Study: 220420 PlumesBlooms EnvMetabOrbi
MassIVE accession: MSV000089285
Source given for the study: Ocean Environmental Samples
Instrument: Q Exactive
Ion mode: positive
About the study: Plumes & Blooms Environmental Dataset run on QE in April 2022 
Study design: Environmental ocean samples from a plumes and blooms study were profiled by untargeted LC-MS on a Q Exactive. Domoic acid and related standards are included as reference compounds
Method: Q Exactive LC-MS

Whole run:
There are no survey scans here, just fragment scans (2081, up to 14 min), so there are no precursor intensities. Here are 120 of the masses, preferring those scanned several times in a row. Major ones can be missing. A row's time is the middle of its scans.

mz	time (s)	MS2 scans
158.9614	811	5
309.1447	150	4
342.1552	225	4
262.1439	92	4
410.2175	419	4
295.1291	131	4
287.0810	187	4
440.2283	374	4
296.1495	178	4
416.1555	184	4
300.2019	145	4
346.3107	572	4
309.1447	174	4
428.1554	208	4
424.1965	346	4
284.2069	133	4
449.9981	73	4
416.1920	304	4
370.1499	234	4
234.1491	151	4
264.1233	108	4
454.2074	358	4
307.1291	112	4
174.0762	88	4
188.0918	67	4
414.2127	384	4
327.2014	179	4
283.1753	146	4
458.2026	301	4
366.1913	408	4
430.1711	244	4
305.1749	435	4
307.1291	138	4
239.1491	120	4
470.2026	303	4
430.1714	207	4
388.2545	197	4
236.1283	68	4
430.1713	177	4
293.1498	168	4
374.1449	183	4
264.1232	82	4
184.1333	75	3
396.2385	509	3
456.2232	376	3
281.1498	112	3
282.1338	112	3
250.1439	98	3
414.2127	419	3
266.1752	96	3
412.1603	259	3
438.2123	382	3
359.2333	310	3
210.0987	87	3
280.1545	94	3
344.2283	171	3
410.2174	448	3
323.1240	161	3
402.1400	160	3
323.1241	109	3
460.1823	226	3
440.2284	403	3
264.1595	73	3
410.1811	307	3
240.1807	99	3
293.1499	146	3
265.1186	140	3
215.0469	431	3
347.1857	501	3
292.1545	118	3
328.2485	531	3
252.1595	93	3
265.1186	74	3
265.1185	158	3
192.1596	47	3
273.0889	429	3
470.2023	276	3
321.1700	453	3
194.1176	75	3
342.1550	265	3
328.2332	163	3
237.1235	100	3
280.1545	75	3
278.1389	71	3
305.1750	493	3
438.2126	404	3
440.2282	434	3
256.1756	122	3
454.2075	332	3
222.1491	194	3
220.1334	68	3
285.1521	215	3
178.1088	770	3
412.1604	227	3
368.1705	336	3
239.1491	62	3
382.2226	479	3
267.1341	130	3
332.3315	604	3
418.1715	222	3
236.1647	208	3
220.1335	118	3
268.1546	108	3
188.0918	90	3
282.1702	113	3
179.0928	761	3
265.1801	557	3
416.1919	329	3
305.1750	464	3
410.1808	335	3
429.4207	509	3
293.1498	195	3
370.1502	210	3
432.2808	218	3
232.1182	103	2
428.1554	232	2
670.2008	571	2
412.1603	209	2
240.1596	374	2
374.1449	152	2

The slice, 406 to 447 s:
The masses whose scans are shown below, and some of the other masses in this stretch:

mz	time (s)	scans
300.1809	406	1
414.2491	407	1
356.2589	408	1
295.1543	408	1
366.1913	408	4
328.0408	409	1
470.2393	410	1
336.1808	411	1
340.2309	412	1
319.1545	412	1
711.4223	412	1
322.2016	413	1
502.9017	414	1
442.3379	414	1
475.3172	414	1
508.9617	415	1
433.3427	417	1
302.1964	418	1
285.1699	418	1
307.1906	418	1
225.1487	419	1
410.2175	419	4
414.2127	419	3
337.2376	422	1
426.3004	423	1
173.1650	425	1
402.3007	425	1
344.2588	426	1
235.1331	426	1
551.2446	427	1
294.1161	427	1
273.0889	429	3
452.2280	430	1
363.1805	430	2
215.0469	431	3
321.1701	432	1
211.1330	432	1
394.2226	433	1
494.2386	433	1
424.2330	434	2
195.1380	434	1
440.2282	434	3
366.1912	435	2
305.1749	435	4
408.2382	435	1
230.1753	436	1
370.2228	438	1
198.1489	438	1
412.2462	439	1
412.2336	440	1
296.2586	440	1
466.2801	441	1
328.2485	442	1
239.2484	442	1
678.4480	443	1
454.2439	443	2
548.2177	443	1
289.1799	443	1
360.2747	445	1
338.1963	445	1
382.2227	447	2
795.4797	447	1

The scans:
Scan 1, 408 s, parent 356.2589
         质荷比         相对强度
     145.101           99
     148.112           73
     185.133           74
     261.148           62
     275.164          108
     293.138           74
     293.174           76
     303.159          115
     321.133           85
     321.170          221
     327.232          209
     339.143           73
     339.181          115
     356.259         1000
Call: Likely formula C23H33NO2 ([M+H]+, ion C23H34NO2+). This scan alone may not settle the call.
Fragment ions: 145.101 C11H13+ | 148.112 C10H14N+ | 185.133 C14H17+ | 327.232 C22H31O2+ loss of CH3N | 356.259 precursor

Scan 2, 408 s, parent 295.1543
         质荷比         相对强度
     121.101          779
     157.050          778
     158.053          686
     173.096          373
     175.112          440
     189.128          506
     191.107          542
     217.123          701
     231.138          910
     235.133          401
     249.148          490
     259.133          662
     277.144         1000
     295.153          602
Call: Likely formula C16H22O5 ([M+H]+, ion C16H23O5+).
Fragment ions: 121.101 C9H13+ | 157.050 C7H9O4+ | 173.096 C12H13O+ | 175.112 C12H15O+ | 189.128 C13H17O+ | 191.107 C12H15O2+ | 217.123 C14H17O2+ loss of C2H6O3 | 231.138 C15H19O2+ loss of CH2O2 + H2O | 235.133 C14H19O3+ loss of C2H4O2 | 249.148 C15H21O3+ loss of CH2O2 | 259.133 C16H19O3+ loss of 2 H2O | 277.144 C16H21O4+ loss of H2O | 295.153 precursor

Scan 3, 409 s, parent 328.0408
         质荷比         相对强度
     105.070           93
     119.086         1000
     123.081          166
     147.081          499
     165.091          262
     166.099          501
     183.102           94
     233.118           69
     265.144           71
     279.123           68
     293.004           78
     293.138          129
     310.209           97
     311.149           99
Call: Small ions: 123.081 C8H11O+, 119.086 C9H11+, 105.070 C8H9+. Candidate ion formulas, none certain: C14H15ClNO4S+ 0.39.

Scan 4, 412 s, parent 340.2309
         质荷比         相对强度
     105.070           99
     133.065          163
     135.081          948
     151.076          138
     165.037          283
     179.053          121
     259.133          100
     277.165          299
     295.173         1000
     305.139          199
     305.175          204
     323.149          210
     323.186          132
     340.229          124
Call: Ion formula C19H34NO2S+; adduct and structure open.
Fragment ions: 105.070 C8H9+ | 133.065 C9H9O+ | 135.081 C9H11O+ | 151.076 C9H11O2+ | 165.037 C9H9OS+ | 179.053 C10H11OS+ | 295.173 C17H27O2S+ loss of C2H7N | 340.229 precursor

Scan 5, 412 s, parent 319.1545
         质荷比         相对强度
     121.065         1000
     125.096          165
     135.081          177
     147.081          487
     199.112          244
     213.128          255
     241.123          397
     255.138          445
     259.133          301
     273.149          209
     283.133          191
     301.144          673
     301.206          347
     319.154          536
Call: Ion formula C18H23O5+; adduct and structure open. Possibly formed in the source.
Fragment ions: 121.065 C8H9O+ | 125.096 C8H13O+ | 135.081 C9H11O+ | 147.081 C10H11O+ | 199.112 C14H15O+ | 213.128 C15H17O+ | 241.123 C16H17O2+ loss of C2H6O3 | 255.138 C17H19O2+ loss of CH2O2 + H2O | 259.133 C16H19O3+ loss of C2H4O2 | 273.149 C17H21O3+ loss of CH2O2 | 283.133 C18H19O3+ loss of 2 H2O | 301.144 C18H21O4+ loss of H2O | 319.154 precursor

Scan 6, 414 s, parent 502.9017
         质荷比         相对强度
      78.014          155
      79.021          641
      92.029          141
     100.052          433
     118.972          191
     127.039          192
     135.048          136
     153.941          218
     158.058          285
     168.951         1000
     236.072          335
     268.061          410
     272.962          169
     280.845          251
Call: Small ions: 127.039 C6H7O3+.

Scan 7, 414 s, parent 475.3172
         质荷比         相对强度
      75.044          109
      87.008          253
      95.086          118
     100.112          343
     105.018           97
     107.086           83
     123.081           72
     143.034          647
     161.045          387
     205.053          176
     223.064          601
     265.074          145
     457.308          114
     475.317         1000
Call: Formula C27H42N2O5 ([M+H]+), rings plus double bonds: 8. No structure assigned.
Fragment ions: 75.044 C3H7O2+ | 87.008 C3H3O3+ | 95.086 C7H11+ | 100.112 C6H14N+ | 105.018 C3H5O4+ | 107.086 C8H11+ | 123.081 C8H11O+ | 143.034 C6H7O4+ | 161.045 C6H9O5+ | 223.064 C14H9NO2+• | 475.317 precursor

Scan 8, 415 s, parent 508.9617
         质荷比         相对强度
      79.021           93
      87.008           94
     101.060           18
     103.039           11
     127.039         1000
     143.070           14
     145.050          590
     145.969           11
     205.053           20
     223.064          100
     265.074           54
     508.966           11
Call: Small ions: 145.050 C6H9O4+, 127.039 C6H7O3+, 87.008 C3H3O3+. Candidate ion formulas, none certain: C14H9N2O17S+ 0.18.

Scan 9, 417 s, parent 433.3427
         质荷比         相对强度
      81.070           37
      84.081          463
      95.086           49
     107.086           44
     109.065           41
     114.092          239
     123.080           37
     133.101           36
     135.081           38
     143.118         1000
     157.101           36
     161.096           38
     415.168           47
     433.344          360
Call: Ion formula probably C26H45N2O3+.
Fragment ions: 84.081 C5H10N+ | 95.086 C7H11+ | 107.086 C8H11+ | 109.065 C7H9O+ | 114.092 C6H12NO+ | 143.118 C7H15N2O+ | 433.344 precursor

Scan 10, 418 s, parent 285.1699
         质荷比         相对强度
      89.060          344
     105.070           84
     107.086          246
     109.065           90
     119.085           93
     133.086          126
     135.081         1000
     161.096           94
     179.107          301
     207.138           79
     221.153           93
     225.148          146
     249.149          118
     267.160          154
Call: Ion formula C15H25O5+; adduct and structure open.
Fragment ions: 89.060 C4H9O2+ | 105.070 C8H9+ | 107.086 C8H11+ | 109.065 C7H9O+ | 119.085 C9H11+ | 133.086 C6H13O3+ | 135.081 C9H11O+ | 179.107 C11H15O2+ | 207.138 C13H19O2+ loss of C2H6O3 | 221.153 C14H21O2+ loss of CH2O2 + H2O | 225.148 C13H21O3+ loss of C2H4O2 | 249.149 C15H21O3+ loss of 2 H2O | 267.160 C15H23O4+ loss of H2O

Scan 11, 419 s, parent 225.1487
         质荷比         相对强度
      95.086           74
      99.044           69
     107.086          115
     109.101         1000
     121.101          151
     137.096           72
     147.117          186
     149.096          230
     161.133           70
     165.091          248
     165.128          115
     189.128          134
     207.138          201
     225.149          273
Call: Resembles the [M+H]+ spectrum of 7-methylidene-10-oxo-4-propan-2-ylundec-5-enoic acid (C=C(C=CC(CCC(=O)O)C(C)C)CCC(C)=O, m/z 253.1798); the precursor differs by -C2H4. (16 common, 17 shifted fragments) That gives C13H20O3 ([M+H]+). The scaffold is a hypothesis.
Fragment ions: 95.086 C7H11+ | 99.044 C5H7O2+ | 107.086 C8H11+ | 109.101 C8H13+ | 121.101 C9H13+ | 137.096 C9H13O+ loss of C4H8O2 | 147.117 C11H15+ loss of C2H6O3 | 149.096 C10H13O+ loss of C3H8O2 | 161.133 C12H17+ loss of CH2O2 + H2O | 165.091 C10H13O2+ loss of C3H8O | 165.128 C11H17O+ loss of C2H4O2 | 189.128 C13H17O+ loss of 2 H2O | 207.138 C13H19O2+ loss of H2O | 225.149 precursor

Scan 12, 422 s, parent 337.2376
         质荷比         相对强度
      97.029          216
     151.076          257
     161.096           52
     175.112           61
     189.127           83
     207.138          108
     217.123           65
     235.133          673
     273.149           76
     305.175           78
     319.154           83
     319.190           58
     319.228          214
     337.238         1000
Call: Ion formula C20H33O4+; adduct and structure open.
Fragment ions: 97.029 C5H5O2+ | 151.076 C9H11O2+ | 161.096 C11H13O+ | 175.112 C12H15O+ | 189.127 C13H17O+ | 207.138 C13H19O2+ | 235.133 C14H19O3+ | 319.228 C20H31O3+ loss of H2O | 337.238 precursor

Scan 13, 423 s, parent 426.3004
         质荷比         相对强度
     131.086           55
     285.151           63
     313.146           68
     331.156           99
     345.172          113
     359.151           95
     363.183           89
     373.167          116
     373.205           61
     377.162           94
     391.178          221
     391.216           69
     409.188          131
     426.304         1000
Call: Small ions: 131.086 C10H11+.

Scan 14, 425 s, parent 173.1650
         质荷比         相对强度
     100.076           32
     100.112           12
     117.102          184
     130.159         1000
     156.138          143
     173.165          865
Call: Likely formula C9H20N2O ([M+H]+, ion C9H21N2O+). Class: Organic carbonic acids and derivatives.
Fragment ions: 117.102 C5H13N2O+ loss of C4H8 | 130.159 C8H20N+ loss of HNCO | 156.138 C9H18NO+ loss of NH3 | 173.165 precursor
Ranked candidates for C9H20N2O [M+H]+: 46% 1,1-dibutylurea, CCCCN(CCCC)C(N)=O | 54% something else

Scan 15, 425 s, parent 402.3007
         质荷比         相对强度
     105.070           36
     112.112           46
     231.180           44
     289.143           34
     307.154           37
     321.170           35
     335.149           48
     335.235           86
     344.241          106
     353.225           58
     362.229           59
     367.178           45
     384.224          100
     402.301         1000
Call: Small ions: 112.112 C7H14N+, 105.070 C8H9+.

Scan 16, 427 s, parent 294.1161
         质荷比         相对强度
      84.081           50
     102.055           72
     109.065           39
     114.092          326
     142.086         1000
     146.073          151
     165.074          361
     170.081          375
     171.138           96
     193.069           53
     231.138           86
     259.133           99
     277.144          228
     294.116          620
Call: Likely formula C15H19NO3S ([M+H]+, ion C15H20NO3S+).
Fragment ions: 84.081 C5H10N+ | 102.055 C4H8NO2+ | 114.092 C6H12NO+ | 142.086 C7H12NO2+ | 146.073 C10H10O+• | 165.074 C10H13S+ | 170.081 C8H12NO3+ | 193.069 C11H13OS+ | 231.138 C15H19O2+ loss of HNOS | 294.116 precursor

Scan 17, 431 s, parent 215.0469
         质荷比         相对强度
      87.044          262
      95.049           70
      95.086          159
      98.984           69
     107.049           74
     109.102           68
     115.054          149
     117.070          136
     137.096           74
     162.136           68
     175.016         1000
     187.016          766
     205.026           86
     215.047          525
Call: Ion formula C9H12O4P+; adduct and structure open.
Fragment ions: 95.049 C6H7O+ | 95.086 C7H11+ | 98.984 H4O4P+ | 107.049 C7H7O+ | 115.054 C9H7+ | 117.070 C9H9+ loss of H3PO4 | 175.016 C6H8O4P+ loss of C3H4 | 187.016 C7H8O4P+ loss of C2H4 | 215.047 precursor

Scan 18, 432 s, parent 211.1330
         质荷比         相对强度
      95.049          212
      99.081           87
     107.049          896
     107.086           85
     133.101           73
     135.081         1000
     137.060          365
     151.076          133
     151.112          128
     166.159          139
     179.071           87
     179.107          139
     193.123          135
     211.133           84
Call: Ion formula C12H19O3+; adduct and structure open.
Fragment ions: 95.049 C6H7O+ | 99.081 C6H11O+ | 107.049 C7H7O+ | 107.086 C8H11+ | 133.101 C10H13+ loss of C2H6O3 | 135.081 C9H11O+ loss of C3H8O2 | 137.060 C8H9O2+ loss of C4H10O | 151.076 C9H11O2+ loss of C3H8O | 151.112 C10H15O+ loss of C2H4O2 | 179.107 C11H15O2+ loss of CH4O | 193.123 C12H17O2+ loss of H2O | 211.133 precursor

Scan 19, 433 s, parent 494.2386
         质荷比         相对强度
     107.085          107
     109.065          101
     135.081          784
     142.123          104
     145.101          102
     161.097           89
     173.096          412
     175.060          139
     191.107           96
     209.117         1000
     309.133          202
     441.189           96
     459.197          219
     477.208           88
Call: Likely formula C25H32O9 ([M+NH4]+, ion C25H36NO9+). Class: Benzene and substituted derivatives.
Fragment ions: 107.085 C8H11+ | 109.065 C7H9O+ | 135.081 C9H11O+ | 145.101 C11H13+ | 161.097 C11H13O+ | 173.096 C12H13O+ | 175.060 C7H11O5+ | 191.107 C12H15O2+ | 209.117 C12H17O3+ | 309.133 C16H21O6+

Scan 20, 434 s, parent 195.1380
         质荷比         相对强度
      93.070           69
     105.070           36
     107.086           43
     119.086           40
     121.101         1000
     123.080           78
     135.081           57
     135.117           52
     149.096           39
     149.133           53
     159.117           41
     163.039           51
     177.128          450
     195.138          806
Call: Ion formula C12H19O2+; adduct and structure open.
Fragment ions: 93.070 C7H9+ | 107.086 C8H11+ loss of C4H8O2 | 121.101 C9H13+ loss of C3H6O2 | 123.080 C8H11O+ loss of C4H8O | 135.081 C9H11O+ loss of C3H8O | 135.117 C10H15+ loss of C2H4O2 | 149.133 C11H17+ loss of CH2O2 | 159.117 C12H15+ loss of 2 H2O | 177.128 C12H17O+ loss of H2O | 195.138 precursor

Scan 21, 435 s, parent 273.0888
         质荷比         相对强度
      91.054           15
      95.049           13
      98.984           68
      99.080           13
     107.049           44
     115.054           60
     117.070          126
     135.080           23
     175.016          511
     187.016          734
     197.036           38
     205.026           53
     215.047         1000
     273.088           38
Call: Ion formula probably C12H18O5P+.
Fragment ions: 98.984 H4O4P+ | 107.049 C7H7O+ | 115.054 C9H7+ | 117.070 C9H9+ | 175.016 C6H8O4P+ loss of C6H10O | 187.016 C7H8O4P+ loss of C5H10O | 205.026 C7H10O5P+ loss of C5H8 | 215.047 C9H12O4P+ loss of C3H6O | 273.088 precursor

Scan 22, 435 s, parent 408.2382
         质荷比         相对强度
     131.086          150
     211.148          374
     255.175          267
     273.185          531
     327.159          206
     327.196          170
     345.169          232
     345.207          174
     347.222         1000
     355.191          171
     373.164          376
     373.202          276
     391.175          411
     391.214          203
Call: Likely formula C22H30O6 ([M+NH4]+, ion C22H34NO6+).
Fragment ions: 131.086 C10H11+ | 211.148 C16H19+ | 255.175 C18H23O+ | 273.185 C18H25O2+ | 327.159 C20H23O4+ | 327.196 C21H27O3+ | 345.169 C20H25O5+ | 345.207 C21H29O4+ loss of CH5NO2 | 347.222 C21H31O4+ loss of CH3NO2 | 355.191 C22H27O4+ loss of 2 H2O + NH3 | 373.202 C22H29O5+ loss of H2O + NH3

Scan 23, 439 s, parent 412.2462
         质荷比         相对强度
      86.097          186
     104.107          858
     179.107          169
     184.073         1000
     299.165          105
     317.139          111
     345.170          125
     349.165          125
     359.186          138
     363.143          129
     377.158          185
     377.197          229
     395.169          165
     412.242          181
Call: Lipid: LPC 10:0 (C18H38NO7P, [M+H]+).
Fragment ions: 86.097 C5H12N+ | 104.107 C5H14NO+ | 179.107 C11H15O2+ | 184.073 C5H15NO4P+ | 299.165 C15H26NO3P+• | 412.242 precursor

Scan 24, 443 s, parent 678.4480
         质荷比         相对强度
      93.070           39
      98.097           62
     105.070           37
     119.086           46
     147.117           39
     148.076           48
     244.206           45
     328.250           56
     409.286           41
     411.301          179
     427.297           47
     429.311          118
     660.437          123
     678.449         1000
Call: Neutral losses: H2O to 660.437. Small ions: 147.117 C11H15+, 119.086 C9H11+, 105.070 C8H9+, 98.097 C6H12N+, 93.070 C7H9+. Candidate ion formulas, none certain: C36H66NNaO7P+ 0.09.

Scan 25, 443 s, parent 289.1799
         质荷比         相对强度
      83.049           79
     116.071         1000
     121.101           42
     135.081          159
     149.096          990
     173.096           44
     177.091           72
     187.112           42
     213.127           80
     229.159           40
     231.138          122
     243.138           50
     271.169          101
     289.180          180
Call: Ion formula C18H25O3+; adduct and structure open.
Fragment ions: 83.049 C5H7O+ | 121.101 C9H13+ | 135.081 C9H11O+ | 149.096 C10H13O+ | 173.096 C12H13O+ | 177.091 C11H13O2+ | 187.112 C13H15O+ | 213.127 C15H17O+ loss of C3H8O2 | 231.138 C15H19O2+ loss of C3H6O | 243.138 C16H19O2+ loss of C2H6O | 271.169 C18H23O2+ loss of H2O | 289.180 precursor

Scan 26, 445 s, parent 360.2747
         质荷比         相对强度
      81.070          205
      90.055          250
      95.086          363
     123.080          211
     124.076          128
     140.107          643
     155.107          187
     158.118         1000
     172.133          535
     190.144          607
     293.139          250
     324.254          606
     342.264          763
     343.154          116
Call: Likely formula C19H37NO5 ([M+H]+, ion C19H38NO5+).
Fragment ions: 81.070 C6H9+ | 90.055 C3H8NO2+ | 95.086 C7H11+ | 123.080 C8H11O+ | 124.076 C7H10NO+ | 140.107 C8H14NO+ | 155.107 C9H15O2+ | 158.118 C8H16NO2+ | 172.133 C9H18NO2+ | 190.144 C9H20NO3+ | 324.254 C19H34NO3+ loss of 2 H2O | 342.264 C19H36NO4+ loss of H2O

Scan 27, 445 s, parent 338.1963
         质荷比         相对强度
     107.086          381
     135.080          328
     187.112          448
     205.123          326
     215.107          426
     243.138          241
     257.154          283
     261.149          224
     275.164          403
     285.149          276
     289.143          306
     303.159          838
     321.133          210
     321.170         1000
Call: Ion formula C18H28NO5+; adduct and structure open.
Fragment ions: 107.086 C8H11+ | 135.080 C9H11O+ | 187.112 C13H15O+ | 205.123 C13H17O2+ | 243.138 C16H19O2+ | 257.154 C17H21O2+ | 261.149 C16H21O3+ loss of C2H7NO2 | 275.164 C17H23O3+ loss of CH5NO2 | 285.149 C18H21O3+ loss of 2 H2O + NH3 | 289.143 C17H21O4+ | 303.159 C18H23O4+ loss of H2O + NH3 | 321.170 C18H25O5+ loss of NH3

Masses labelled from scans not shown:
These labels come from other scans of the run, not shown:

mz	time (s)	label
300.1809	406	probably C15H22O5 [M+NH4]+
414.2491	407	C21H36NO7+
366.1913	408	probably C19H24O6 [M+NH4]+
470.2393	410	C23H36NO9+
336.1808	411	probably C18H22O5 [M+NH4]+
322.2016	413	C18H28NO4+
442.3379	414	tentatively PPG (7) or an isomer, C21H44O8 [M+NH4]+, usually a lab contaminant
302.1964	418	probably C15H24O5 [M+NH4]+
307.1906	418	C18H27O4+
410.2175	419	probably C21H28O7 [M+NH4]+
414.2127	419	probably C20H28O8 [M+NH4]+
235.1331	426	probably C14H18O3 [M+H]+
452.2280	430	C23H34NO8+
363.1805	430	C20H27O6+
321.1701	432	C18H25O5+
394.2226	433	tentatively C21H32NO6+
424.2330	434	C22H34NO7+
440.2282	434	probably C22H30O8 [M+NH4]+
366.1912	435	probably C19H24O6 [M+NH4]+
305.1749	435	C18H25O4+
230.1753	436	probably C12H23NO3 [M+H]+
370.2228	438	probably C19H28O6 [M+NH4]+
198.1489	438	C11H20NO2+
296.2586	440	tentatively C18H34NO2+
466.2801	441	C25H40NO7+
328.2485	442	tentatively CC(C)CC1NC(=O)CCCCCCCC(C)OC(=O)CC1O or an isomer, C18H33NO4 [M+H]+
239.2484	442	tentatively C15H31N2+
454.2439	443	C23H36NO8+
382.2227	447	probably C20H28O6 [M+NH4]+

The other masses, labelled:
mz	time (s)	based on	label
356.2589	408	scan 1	probably C23H33NO2 [M+H]+
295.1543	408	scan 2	probably C16H22O5 [M+H]+
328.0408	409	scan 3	unlabelled
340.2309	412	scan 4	C19H34NO2S+
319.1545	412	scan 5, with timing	probably [M+H]+ of the molecule that gives 336.1808 (C18H22O5)
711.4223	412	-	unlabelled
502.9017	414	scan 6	unlabelled
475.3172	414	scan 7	probably C27H42N2O5 [M+H]+
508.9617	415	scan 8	unlabelled
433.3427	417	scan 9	tentatively C26H45N2O3+
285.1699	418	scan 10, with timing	probably [M+H]+ of the molecule that gives 302.1964 (C15H24O5)
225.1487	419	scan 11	probably C13H20O3 [M+H]+
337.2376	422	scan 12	C20H33O4+
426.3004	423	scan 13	unlabelled
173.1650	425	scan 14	probably C9H20N2O [M+H]+
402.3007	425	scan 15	unlabelled
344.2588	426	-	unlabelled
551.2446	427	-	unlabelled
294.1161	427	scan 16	probably C15H19NO3S [M+H]+
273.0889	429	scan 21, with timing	tentatively C12H18O5P+, though it may just be [M+K]+ of the molecule that gives 235.1331 (C14H18O3)
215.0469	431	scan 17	C9H12O4P+
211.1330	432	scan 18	C12H19O3+
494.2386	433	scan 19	probably C25H32O9 [M+NH4]+
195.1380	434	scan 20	C12H19O2+
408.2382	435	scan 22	probably C22H30O6 [M+NH4]+
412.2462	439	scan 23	LPC 10:0, C18H38NO7P [M+H]+
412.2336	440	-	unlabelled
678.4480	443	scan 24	unlabelled
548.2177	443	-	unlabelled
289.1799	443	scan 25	C18H25O3+
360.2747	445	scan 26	probably C19H37NO5 [M+H]+
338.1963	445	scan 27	C18H28NO5+
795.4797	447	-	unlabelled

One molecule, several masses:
- At 411 s, 2 masses probably come from one molecule, C18H22O5: 336.1808 [M+NH4]+ and 319.1545 [M+H]+.
- At 418 s, 2 masses probably come from one molecule, C15H24O5: 302.1964 [M+NH4]+ and 285.1699 [M+H]+.